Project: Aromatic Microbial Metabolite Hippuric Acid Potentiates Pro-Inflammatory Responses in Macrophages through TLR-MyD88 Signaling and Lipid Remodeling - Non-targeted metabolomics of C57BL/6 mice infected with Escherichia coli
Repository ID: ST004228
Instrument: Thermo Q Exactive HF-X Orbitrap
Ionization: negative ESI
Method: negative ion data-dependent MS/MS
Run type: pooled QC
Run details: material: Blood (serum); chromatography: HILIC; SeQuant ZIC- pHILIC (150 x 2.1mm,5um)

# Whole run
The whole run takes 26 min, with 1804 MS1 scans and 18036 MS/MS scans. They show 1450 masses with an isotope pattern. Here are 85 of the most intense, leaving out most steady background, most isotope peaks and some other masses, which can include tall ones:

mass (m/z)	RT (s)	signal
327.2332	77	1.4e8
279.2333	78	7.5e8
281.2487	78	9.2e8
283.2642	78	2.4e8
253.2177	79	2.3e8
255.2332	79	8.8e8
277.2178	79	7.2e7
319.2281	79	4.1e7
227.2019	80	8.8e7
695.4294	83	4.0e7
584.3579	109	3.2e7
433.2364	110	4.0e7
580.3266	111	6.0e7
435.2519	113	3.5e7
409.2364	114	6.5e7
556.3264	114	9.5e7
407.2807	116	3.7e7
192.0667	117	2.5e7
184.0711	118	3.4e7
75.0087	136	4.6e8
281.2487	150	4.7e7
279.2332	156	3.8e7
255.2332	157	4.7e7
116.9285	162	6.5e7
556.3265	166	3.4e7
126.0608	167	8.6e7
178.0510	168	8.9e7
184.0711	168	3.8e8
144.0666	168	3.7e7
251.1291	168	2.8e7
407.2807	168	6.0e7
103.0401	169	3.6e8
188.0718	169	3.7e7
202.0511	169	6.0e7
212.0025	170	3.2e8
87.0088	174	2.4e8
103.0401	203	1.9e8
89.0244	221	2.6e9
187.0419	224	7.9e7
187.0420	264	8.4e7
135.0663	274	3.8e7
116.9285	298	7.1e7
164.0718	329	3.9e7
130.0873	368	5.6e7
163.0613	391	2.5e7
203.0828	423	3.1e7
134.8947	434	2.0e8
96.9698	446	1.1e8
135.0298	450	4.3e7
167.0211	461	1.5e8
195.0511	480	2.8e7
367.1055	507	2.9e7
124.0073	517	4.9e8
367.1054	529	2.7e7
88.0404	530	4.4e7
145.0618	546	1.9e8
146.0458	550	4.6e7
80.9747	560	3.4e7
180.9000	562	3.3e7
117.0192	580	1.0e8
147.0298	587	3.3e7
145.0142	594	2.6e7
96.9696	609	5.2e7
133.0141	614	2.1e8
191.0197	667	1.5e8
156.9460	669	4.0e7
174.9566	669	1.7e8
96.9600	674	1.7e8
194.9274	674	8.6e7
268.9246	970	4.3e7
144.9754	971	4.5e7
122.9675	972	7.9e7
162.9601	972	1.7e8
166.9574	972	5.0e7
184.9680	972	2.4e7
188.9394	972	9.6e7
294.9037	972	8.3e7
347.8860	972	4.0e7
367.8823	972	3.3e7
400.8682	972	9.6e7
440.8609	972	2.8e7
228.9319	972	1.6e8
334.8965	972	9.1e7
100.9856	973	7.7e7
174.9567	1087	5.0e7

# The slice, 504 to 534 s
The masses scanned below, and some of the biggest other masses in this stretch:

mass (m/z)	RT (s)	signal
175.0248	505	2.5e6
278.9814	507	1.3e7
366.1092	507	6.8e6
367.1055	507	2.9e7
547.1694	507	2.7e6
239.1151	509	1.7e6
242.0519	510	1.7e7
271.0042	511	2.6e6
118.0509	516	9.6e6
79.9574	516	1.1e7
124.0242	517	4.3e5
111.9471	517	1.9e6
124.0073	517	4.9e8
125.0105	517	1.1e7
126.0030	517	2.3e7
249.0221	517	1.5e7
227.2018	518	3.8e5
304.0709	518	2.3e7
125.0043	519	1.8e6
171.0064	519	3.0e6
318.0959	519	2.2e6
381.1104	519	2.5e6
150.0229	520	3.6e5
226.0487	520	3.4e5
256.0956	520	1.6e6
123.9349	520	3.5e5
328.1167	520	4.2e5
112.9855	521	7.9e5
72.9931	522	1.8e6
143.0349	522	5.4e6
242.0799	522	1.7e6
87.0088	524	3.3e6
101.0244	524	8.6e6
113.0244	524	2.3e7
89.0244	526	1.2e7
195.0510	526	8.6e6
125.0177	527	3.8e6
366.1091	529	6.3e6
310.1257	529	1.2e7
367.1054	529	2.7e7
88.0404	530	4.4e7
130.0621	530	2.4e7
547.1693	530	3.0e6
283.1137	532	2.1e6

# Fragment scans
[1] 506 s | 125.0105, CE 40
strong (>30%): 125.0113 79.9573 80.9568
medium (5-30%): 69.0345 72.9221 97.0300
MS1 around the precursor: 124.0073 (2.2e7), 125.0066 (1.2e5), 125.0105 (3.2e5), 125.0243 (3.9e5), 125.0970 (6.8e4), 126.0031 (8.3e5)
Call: Reads as inorganic or metal-containing ion. The spectrum may be mixed.

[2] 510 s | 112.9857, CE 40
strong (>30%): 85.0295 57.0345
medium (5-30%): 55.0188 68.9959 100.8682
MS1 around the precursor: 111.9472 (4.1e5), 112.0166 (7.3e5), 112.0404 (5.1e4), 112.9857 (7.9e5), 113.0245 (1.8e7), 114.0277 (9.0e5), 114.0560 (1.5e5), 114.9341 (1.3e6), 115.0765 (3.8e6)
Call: Ion formula probably C2F3O2-. Some main peaks are unassigned, so the spectrum may be mixed. The spectrum may be mixed.

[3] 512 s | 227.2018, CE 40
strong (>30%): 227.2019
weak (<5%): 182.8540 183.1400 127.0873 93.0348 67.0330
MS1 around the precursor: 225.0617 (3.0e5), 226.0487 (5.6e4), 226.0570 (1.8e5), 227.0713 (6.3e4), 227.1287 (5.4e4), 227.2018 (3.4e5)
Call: Likely formula C14H28O2 ([M-H]-, ion C14H27O2-).

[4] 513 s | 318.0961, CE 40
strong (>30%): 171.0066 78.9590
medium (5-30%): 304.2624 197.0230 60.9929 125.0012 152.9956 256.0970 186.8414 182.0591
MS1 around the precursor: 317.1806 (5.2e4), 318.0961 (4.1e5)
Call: Formula candidates: C9H21NO9P-, score 0.46.

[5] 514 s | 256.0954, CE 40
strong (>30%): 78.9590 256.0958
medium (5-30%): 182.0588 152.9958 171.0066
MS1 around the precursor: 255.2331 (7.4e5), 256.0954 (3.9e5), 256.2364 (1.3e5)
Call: Neutral formula C8H20NO6P ([M-H]-); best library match Glycero-3-phosphocholine, SMILES C[N+](C)(C)CCOP(=O)([O-])OCC(O)CO. Class: Lipids and lipid-like molecules > Glycerophospholipids.
Peak formulas, by exact mass: m/z 78.9590 O3P- metaphosphate | m/z 152.9958 C3H6O5P- glycerophosphate minus water | m/z 171.0066 C3H8O6P- loss of C5H11N | m/z 182.0588 C5H13NO4P- from *OP(=O)([O-])OCC[N+](C)(C)C | m/z 256.0958 C8H19NO6P- precursor

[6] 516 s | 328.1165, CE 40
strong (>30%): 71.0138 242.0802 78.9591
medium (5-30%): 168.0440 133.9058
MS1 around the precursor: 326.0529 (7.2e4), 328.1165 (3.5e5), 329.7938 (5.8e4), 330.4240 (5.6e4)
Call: Formula candidates: C11H23NO8P-, score 0.64. If C11H23NO8P-: fragment formulas: 242.0802 C7H17NO6P-, 168.0440 C4H11NO4P-, 78.9591 O3P-, 71.0138 C3H3O2-.

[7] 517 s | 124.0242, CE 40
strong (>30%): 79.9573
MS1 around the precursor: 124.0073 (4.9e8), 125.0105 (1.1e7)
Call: Reads as inorganic or metal-containing ion. The spectrum may be mixed.

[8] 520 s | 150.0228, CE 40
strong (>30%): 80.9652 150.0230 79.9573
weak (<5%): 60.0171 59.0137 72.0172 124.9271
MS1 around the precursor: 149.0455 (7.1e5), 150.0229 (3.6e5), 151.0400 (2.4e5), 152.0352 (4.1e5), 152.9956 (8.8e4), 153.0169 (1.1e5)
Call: Ion formula probably C4H8NO3S-.
Peak formulas, by exact mass: m/z 59.0137 C2H3O2- loss of C2H5NOS | m/z 80.9652 HO3S- loss of C4H7N | m/z 150.0230 C4H8NO3S- precursor

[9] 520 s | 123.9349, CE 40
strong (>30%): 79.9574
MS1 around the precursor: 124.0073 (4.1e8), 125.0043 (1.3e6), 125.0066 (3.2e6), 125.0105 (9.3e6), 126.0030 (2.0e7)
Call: Reads as inorganic or metal-containing ion. The spectrum may be mixed.

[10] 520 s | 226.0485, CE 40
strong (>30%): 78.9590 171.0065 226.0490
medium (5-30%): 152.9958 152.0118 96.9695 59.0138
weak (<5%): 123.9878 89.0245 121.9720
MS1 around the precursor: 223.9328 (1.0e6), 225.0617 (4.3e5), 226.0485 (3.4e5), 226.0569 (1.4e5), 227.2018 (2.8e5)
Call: The ion is C6H13NO6P-. Likely class: Glycerophospholipids.
Peak formulas, by exact mass: m/z 59.0138 C2H3O2- | m/z 78.9590 O3P- | m/z 96.9695 H2O4P- | m/z 152.0118 C3H7NO4P- loss of C3H6O2 | m/z 152.9958 C3H6O5P- loss of C3H7NO | m/z 171.0065 C3H8O6P- loss of C3H5N | m/z 226.0490 C6H13NO6P- precursor

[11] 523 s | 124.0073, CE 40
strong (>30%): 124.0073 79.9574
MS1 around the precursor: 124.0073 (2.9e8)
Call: Taurine, NCCS(=O)(=O)O; C2H7NO3S, [M-H]-. No standard was run. Likely class: Organic sulfonic acids and derivatives.
Structure candidates for C2H7NO3S [M-H]-, most likely first: Taurine, NCCS(=O)(=O)O, p=93% | other, p=7%

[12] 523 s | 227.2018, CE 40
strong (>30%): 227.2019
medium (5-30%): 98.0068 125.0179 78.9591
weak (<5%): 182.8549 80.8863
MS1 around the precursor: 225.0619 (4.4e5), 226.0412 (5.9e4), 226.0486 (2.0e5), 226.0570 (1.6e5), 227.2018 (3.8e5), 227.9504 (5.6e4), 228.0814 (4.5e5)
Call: Ion formula probably C14H27O2-.

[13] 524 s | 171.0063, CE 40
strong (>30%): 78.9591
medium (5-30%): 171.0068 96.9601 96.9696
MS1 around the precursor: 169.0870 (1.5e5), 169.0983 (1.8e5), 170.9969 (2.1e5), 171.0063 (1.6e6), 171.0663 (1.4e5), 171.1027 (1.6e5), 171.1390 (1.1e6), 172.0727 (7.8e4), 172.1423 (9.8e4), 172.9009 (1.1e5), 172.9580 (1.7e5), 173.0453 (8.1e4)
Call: Likely formula C3H9O6P ([M-H]-, ion C3H8O6P-).
Peak formulas, by exact mass: m/z 78.9591 O3P- loss of C3H8O3 | m/z 96.9696 H2O4P- loss of C3H6O2 | m/z 171.0068 C3H8O6P- precursor
Structure candidates for C3H9O6P [M-H]-, most likely first: Glycerol 3-phosphate, O=P(O)(O)OCC(O)CO, p=27% | Glycerol 2-phosphate, O=P(O)(O)OC(CO)CO, p=23% | other, p=50%

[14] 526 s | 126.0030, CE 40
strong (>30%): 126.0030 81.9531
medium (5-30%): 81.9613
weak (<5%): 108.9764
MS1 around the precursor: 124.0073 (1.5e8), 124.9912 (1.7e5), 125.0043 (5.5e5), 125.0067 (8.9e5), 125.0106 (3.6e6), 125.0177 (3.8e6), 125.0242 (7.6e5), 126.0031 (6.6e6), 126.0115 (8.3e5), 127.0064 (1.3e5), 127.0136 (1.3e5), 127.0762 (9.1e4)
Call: Reads as inorganic or metal-containing ion.

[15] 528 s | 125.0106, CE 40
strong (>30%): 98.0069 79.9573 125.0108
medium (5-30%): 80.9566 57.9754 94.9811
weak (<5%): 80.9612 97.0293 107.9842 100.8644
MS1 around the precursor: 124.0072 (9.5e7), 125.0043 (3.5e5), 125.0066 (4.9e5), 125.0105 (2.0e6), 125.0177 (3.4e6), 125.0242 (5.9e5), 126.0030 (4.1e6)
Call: Reads as inorganic or metal-containing ion. The spectrum may be mixed.

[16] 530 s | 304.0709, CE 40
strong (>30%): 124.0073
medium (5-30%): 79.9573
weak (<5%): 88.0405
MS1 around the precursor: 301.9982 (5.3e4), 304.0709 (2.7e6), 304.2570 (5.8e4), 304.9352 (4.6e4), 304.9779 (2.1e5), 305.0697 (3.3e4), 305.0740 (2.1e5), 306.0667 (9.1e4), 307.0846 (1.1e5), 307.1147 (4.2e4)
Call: Ion formula probably C8H18NO9S-. Another ion of the same compound would help confirm this.
Peak formulas, by exact mass: m/z 124.0073 C2H6NO3S-

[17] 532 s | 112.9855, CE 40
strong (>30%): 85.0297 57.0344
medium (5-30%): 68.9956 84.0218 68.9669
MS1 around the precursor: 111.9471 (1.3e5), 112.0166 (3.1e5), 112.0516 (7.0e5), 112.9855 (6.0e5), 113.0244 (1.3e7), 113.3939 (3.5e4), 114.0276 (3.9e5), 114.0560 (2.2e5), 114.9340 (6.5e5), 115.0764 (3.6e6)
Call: The ion is C2F3O2-. Some main peaks are unassigned, so the spectrum may be mixed. The spectrum may be mixed.

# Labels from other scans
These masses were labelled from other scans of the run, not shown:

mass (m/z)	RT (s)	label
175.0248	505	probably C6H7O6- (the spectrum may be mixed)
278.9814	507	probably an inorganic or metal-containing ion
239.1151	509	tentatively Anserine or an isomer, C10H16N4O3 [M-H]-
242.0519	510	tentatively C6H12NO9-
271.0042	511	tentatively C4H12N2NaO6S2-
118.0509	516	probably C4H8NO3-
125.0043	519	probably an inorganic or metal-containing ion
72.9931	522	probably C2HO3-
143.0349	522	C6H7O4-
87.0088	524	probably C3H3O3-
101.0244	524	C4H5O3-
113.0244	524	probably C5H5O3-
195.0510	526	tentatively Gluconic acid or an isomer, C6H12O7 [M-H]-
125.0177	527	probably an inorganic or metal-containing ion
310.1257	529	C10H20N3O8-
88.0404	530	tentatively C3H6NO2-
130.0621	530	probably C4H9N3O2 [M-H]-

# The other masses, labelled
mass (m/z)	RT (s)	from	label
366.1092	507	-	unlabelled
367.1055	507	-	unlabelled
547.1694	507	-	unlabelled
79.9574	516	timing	probably an in-source fragment of the molecule that gives 124.0073 (Taurine)
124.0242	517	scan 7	probably an inorganic or metal-containing ion
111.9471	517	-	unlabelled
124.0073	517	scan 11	Taurine, C2H7NO3S [M-H]-
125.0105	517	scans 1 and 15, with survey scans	probably an isotope peak of 124.0073
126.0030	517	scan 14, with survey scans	probably an isotope peak of 124.0073
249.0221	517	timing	probably [2M-H]- of the molecule that gives 124.0073 (Taurine)
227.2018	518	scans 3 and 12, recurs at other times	probably C14H28O2 [M-H]- (perhaps background, or a peak's tail)
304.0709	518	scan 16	tentatively C8H18NO9S-
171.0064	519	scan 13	probably C3H9O6P [M-H]-
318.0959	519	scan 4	unlabelled
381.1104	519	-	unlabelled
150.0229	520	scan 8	tentatively C4H8NO3S-
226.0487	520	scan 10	C6H13NO6P-
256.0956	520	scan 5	putatively Glycero-3-phosphocholine, C8H20NO6P [M-H]-
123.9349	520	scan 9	probably an inorganic or metal-containing ion
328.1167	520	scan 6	unlabelled
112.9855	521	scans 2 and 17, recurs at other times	tentatively C2F3O2- (the spectrum may be mixed) (perhaps background, or a peak's tail)
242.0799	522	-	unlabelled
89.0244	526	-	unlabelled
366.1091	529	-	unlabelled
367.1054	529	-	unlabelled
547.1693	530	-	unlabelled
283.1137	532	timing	probably [2M+Na-2H]- of the molecule that gives 130.0621 (C4H9N3O2)

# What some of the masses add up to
- At 517 s, 3 masses probably come from one molecule, Taurine (C2H7NO3S): 124.0073 [M-H]-, 249.0221 [2M-H]- and 79.9574 fragment.
- At 530 s, 2 masses probably come from one molecule, C4H9N3O2: 130.0621 [M-H]- and 283.1137 [2M+Na-2H]-.